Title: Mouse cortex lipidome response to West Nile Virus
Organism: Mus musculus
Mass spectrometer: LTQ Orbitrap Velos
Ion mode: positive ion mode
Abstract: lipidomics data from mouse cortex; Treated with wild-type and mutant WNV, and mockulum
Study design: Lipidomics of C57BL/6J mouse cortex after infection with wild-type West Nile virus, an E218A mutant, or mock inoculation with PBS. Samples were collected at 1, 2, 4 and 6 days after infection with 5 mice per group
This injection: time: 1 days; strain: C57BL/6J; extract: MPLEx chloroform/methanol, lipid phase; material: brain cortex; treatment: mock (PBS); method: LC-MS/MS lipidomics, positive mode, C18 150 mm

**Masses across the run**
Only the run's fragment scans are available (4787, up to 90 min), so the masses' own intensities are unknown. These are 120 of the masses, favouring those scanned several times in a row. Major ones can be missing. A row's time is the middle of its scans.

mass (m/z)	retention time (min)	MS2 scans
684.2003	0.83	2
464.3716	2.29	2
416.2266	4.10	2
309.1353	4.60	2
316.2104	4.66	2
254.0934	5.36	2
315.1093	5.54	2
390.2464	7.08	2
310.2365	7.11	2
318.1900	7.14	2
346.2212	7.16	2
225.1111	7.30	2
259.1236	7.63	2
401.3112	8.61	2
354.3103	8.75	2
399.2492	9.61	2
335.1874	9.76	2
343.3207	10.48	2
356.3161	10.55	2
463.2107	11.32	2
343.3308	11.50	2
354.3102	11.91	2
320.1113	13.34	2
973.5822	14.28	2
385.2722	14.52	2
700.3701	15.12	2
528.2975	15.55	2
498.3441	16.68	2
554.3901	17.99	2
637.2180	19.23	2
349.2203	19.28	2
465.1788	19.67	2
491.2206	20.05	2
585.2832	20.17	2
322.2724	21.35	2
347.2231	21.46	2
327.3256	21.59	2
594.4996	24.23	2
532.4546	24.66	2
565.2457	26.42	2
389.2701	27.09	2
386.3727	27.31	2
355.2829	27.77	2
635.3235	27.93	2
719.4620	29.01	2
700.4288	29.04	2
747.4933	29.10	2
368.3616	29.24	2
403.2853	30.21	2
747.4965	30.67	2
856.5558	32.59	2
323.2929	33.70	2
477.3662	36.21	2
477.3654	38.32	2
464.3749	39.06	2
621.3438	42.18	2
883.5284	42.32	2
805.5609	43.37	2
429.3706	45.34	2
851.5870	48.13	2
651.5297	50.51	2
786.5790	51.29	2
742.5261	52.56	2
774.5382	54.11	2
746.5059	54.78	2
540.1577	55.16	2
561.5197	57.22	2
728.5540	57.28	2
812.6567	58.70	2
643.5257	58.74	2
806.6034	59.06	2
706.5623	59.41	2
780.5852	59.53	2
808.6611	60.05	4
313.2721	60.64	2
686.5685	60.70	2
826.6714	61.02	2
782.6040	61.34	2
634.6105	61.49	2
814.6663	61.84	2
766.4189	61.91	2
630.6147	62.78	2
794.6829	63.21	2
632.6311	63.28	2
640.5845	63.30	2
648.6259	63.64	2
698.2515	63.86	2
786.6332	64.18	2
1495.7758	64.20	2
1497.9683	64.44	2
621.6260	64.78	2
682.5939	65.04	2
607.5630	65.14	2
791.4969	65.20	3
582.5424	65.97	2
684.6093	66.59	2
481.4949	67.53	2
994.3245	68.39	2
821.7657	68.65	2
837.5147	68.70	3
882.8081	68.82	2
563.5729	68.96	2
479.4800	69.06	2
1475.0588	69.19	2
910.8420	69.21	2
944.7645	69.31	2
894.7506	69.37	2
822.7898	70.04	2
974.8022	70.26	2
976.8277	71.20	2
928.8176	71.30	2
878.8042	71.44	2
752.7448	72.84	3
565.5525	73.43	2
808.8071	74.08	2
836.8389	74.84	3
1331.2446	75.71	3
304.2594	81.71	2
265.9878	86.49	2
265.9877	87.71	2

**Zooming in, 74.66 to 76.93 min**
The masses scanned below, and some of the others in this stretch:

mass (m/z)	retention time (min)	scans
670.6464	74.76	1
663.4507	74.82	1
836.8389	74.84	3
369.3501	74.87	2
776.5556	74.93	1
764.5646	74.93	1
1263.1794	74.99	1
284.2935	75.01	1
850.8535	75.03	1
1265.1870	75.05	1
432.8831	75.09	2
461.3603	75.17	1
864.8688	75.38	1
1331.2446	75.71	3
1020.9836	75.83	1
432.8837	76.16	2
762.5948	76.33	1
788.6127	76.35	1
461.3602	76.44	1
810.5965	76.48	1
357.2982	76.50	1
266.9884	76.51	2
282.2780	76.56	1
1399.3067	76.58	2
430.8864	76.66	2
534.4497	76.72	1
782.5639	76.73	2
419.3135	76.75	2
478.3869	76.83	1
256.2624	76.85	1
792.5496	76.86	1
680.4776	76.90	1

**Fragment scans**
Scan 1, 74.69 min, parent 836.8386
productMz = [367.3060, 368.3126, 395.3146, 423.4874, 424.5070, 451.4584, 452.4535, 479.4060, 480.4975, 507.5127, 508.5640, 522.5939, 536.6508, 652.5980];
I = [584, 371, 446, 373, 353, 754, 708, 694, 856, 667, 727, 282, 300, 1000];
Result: Best ion formula, uncertain: C54H110NO4+. This scan alone may not settle the call.

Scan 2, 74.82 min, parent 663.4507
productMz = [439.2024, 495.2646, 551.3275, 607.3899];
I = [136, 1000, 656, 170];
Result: [M+H]+ of C42H63O4P, probably Tris(2,4-di-tert-butylphenyl)phosphate, CC(C)(C)c1ccc(OP(=O)(Oc2ccc(C(C)(C)C)cc2C(C)(C)C)Oc2ccc(C(C)(C)C)cc2C(C)(C)C)c(C(C)(C)C)c1. Confidence 0.80. Likely class: Organic phosphoric acids and derivatives.
Candidates for C42H63O4P [M+H]+, with the chance of each: Tris(2,4-di-tert-butylphenyl)phosphate, CC(C)(C)c1ccc(OP(=O)(Oc2ccc(C(C)(C)C)cc2C(C)(C)C)Oc2ccc(C(C)(C)C)cc2C(C)(C)C)c(C(C)(C)C)c1 80%; tris(3,5-ditert-butylphenyl) phosphate, CC(C)(C)c1cc(OP(=O)(Oc2cc(C(C)(C)C)cc(C(C)(C)C)c2)Oc2cc(C(C)(C)C)cc(C(C)(C)C)c2)cc(C(C)(C)C)c1 4%; other 16%
Peak formulas, by exact mass: 439.2024: C26H32O4P+; 495.2646: C30H40O4P+; 551.3275: C34H48O4P+; 607.3899: C38H56O4P+

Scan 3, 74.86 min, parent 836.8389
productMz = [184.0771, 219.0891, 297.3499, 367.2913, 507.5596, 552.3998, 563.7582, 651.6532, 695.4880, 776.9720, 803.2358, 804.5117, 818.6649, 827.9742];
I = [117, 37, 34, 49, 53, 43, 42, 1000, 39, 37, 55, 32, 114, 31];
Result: A weak lead: Cer 54:0;O3, C54H109NO4, [M+H]+. This scan alone may not settle the call. Confidence 0.68.

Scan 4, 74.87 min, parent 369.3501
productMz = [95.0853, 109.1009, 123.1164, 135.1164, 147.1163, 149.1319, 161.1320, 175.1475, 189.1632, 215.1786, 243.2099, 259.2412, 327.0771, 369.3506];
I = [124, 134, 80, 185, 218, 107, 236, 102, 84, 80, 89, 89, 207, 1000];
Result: [M+H-H2O]+ of C27H46O; a weak lead is Cholesterol, CC(C)CCCC(C)C1CCC2C3CC=C4CC(O)CCC4(C)C3CCC12C or something close to it. Confidence 0.61. Likely class: Steroids and steroid derivatives.
Candidates for C27H46O [M+H-H2O]+, with the chance of each: Cholesterol, CC(C)CCCC(C)C1CCC2C3CC=C4CC(O)CCC4(C)C3CCC12C 41%; other 59%
Peak formulas, by exact mass: 95.0853: C7H11+; 109.1009: C8H13+; 123.1164: C9H15+; 135.1164: C10H15+; 147.1163: C11H15+; 149.1319: C11H17+; 161.1320: C12H17+; 175.1475: C13H19+; 189.1632: C14H21+; 215.1786: C16H23+; 243.2099: C18H27+; 259.2412: C19H31+; 369.3506: precursor

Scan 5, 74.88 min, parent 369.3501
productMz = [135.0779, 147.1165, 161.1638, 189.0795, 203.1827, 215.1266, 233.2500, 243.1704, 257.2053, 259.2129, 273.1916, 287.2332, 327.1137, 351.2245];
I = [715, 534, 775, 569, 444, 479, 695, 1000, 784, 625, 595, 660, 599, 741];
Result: Composition C27H45+; not identified further. This scan alone may not settle the call. Much of the strong signal is not assigned to this ion.

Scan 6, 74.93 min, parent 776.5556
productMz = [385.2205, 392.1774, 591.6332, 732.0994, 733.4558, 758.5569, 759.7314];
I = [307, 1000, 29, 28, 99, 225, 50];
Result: Best ion formula, uncertain: C45H79NO7P+. This scan alone may not settle the call. Confidence 0.72.

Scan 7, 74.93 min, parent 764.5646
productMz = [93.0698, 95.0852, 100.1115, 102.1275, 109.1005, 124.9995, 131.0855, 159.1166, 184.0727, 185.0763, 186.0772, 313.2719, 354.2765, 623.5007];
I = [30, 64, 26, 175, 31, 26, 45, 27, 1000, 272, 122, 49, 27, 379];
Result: Fragments with one fitting formula: 102.1275 C6H16N+, 95.0852 C7H11+.

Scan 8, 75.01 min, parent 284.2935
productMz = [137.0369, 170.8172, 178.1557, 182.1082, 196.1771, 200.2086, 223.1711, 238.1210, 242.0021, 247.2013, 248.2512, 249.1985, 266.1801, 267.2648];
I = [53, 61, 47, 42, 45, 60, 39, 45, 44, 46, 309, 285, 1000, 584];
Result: Best ion formula, uncertain: C18H38NO+.

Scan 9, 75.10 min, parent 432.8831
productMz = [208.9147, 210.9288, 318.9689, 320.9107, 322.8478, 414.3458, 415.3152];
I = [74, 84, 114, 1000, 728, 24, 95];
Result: Likely inorganic or metal-containing ion. This scan alone may not settle the call. Confidence 0.78.

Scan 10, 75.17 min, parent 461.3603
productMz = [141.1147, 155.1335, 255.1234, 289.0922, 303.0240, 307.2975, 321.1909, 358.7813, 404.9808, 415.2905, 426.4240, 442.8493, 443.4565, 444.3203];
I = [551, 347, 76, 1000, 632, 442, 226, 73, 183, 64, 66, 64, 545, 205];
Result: Best ion formula, uncertain: C29H49O4+. Another ion of the same compound would help confirm this. Much of the strong signal is not assigned to this ion.

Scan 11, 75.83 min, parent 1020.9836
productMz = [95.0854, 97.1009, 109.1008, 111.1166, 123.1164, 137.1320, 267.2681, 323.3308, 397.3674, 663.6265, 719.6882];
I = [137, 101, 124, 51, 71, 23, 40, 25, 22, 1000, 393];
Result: triacylglycerol; TG 62:0; C65H126O6; [M+NH4]+. Only the total of carbons and double bonds is known.
Peak formulas, by exact mass: 95.0854: C7H11+; 97.1009: C7H13+; 109.1008: C8H13+; 111.1166: C8H15+; 123.1164: C9H15+; 663.6265: C43H83O4+; 719.6882: C47H91O4+

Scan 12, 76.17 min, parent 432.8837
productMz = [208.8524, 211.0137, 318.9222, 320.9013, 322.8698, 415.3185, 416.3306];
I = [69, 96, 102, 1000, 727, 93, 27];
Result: Likely inorganic or metal-containing ion. Confidence 0.80.

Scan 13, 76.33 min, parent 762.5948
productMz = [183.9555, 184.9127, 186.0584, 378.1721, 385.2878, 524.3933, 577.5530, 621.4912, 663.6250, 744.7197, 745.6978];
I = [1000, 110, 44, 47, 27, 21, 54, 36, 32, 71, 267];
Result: Best ion formula, uncertain: C42H85NO8P+. This scan alone may not settle the call.

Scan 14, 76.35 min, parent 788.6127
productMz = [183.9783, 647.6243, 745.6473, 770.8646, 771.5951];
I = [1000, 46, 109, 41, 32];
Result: A weak lead: PC 36:1, C44H86NO8P, [M+H]+. Confidence 0.69.

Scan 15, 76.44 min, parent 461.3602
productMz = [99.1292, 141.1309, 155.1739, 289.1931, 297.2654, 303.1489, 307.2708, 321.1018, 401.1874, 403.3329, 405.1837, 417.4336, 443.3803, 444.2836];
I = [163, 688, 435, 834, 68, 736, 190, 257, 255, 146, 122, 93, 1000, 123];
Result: Best ion formula, uncertain: C29H49O4+. This scan alone may not settle the call. Much of the strong signal is not assigned to this ion.

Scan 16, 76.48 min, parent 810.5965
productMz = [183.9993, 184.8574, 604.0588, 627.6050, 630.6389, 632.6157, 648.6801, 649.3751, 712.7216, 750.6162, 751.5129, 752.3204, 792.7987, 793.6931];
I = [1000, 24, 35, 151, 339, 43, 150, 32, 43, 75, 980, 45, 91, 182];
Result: A weak lead: PC 38:4, C46H85NO8P, [M]+.

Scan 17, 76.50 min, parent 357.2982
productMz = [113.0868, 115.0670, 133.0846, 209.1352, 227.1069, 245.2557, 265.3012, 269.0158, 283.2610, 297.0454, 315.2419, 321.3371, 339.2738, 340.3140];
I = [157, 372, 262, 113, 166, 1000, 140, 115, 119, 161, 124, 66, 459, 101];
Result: Best ion formula, uncertain: C21H41O4+. This scan alone may not settle the call. Much of the strong signal is not assigned to this ion.

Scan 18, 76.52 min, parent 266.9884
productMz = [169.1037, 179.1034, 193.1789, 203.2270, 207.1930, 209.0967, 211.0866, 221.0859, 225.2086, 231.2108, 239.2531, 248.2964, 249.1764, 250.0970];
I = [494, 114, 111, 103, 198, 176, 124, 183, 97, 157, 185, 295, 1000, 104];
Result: Likely inorganic or metal-containing ion. This scan alone may not settle the call. Confidence 0.78.

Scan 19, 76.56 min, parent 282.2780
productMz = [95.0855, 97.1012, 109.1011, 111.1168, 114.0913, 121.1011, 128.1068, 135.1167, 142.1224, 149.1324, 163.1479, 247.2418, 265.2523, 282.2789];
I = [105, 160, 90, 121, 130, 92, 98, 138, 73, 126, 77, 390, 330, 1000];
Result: A weak lead: FA 18:1 amide, C18H35NO, [M+H]+. Confidence 0.50.
Peak formulas, by exact mass: 95.0855: C7H11+; 97.1012: C7H13+; 109.1011: C8H13+; 111.1168: C8H15+; 114.0913: C6H12NO+; 121.1011: C9H13+; 128.1068: C7H14NO+; 135.1167: C10H15+; 142.1224: C8H16NO+; 149.1324: C11H17+; 247.2418: C18H31+; 265.2523: C18H33O+; 282.2789: precursor

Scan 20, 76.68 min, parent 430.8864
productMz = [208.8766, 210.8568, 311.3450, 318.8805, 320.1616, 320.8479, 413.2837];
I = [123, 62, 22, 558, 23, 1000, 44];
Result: Likely inorganic or metal-containing ion. Confidence 0.65.

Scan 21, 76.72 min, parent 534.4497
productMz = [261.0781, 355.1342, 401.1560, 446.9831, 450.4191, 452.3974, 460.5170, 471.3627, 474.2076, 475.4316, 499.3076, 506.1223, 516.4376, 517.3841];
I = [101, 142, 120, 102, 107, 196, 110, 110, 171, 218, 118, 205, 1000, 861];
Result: Best ion formula, uncertain: C33H60NO4+.

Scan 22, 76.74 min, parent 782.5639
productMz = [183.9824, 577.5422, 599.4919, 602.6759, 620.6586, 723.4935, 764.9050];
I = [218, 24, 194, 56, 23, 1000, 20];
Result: Probably PC 34:1, C42H82NO8P, as [M+Na]+. Confidence 0.80.
Peak formulas, by exact mass: 723.4935: C39H73NaO8P+

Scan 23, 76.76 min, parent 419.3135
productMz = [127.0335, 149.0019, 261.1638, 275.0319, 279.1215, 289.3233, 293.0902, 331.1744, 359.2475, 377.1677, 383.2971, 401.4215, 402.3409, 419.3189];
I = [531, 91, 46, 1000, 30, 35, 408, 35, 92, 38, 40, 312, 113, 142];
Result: Composition C26H43O4+; not identified further. This scan alone may not settle the call. Much of the strong signal is not assigned to this ion.

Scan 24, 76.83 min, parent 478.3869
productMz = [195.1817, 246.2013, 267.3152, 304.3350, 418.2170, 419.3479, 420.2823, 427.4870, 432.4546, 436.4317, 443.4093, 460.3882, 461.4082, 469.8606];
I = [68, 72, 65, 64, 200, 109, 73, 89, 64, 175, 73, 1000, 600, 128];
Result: Best ion formula, uncertain: C29H52NO4+. This scan alone may not settle the call. Much of the strong signal is not assigned to this ion.

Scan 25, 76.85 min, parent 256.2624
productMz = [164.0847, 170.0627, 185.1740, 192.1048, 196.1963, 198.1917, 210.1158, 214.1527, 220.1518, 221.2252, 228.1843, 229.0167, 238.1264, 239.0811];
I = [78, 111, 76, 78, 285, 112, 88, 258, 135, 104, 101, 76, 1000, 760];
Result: Best ion formula, uncertain: C16H34NO+. Much of the strong signal is not assigned to this ion.

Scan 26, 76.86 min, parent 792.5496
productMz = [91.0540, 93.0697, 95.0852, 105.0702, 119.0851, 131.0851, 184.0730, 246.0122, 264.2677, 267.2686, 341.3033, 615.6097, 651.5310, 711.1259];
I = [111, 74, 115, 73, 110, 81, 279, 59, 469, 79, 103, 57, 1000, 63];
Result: Composition C45H79NO8P+; not identified further. Confidence 1.00. Likely class: Glycerophospholipids.
Peak formulas, by exact mass: 91.0540: C7H7+; 93.0697: C7H9+; 95.0852: C7H11+; 105.0702: C8H9+; 119.0851: C9H11+; 131.0851: C10H11+; 184.0730: C5H15NO4P+; 264.2677: C18H34N+; 267.2686: C18H35O+; 341.3033: C21H41O3+; 615.6097: C42H79O2+

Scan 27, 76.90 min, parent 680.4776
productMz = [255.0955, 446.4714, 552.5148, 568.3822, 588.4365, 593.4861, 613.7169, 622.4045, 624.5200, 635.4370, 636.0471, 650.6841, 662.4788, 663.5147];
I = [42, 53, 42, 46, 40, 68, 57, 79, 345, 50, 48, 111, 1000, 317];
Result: Best ion formula, uncertain: C42H67NO4P+. Another ion of the same compound would help confirm this. Much of the strong signal is not assigned to this ion.

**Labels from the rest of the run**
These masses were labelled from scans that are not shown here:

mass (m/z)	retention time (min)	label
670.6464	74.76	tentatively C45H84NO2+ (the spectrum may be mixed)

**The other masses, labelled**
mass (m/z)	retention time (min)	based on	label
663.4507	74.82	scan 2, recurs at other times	likely Tris(2,4-di-tert-butylphenyl)phosphate, C42H63O4P [M+H]+, usually a lab contaminant (perhaps background, or a peak's tail)
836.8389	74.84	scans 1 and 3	tentatively Cer 54:0;O3, C54H109NO4 [M+H]+
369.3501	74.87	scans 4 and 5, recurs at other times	tentatively Cholesterol or an isomer, C27H46O [M+H-H2O]+ (perhaps background, or a peak's tail)
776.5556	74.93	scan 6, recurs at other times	tentatively C45H79NO7P+ (perhaps background, or a peak's tail)
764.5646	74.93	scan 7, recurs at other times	not assigned (perhaps background, or a peak's tail)
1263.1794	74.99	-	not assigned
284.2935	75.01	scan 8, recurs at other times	tentatively C18H38NO+ (perhaps background, or a peak's tail)
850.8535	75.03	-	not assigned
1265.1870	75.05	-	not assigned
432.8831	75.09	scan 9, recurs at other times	probably an inorganic or metal-containing ion (perhaps background, or a peak's tail)
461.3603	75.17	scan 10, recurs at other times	tentatively C29H49O4+ (the spectrum may be mixed) (perhaps background, or a peak's tail)
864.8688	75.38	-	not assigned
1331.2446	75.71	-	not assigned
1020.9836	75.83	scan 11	TG 62:0, C65H126O6 [M+NH4]+
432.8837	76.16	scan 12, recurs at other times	probably an inorganic or metal-containing ion (perhaps background, or a peak's tail)
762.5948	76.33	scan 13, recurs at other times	tentatively C42H85NO8P+ (perhaps background, or a peak's tail)
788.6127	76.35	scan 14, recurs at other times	tentatively PC 36:1, C44H86NO8P [M+H]+ (perhaps background, or a peak's tail)
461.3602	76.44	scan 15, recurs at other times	tentatively C29H49O4+ (the spectrum may be mixed) (perhaps background, or a peak's tail)
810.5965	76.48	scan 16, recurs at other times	tentatively PC 38:4, C46H85NO8P [M]+ (perhaps background, or a peak's tail)
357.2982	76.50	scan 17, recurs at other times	tentatively C21H41O4+ (the spectrum may be mixed) (perhaps background, or a peak's tail)
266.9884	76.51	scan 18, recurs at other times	probably an inorganic or metal-containing ion (perhaps background, or a peak's tail)
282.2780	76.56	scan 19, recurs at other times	tentatively FA 18:1 amide, C18H35NO [M+H]+, usually a lab contaminant (perhaps background, or a peak's tail)
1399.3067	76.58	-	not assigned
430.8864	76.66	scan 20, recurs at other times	probably an inorganic or metal-containing ion (perhaps background, or a peak's tail)
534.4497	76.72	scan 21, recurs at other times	tentatively C33H60NO4+ (perhaps background, or a peak's tail)
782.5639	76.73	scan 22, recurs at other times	likely PC 34:1, C42H82NO8P [M+Na]+ (perhaps background, or a peak's tail)
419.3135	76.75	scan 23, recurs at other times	probably C26H43O4+ (the spectrum may be mixed) (perhaps background, or a peak's tail)
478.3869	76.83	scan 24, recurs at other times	tentatively C29H52NO4+ (the spectrum may be mixed) (perhaps background, or a peak's tail)
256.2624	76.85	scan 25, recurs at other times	tentatively C16H34NO+ (the spectrum may be mixed) (perhaps background, or a peak's tail)
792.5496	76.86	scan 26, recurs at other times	C45H79NO8P+ (perhaps background, or a peak's tail)
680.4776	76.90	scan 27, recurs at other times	tentatively C42H67NO4P+ (the spectrum may be mixed) (perhaps background, or a peak's tail)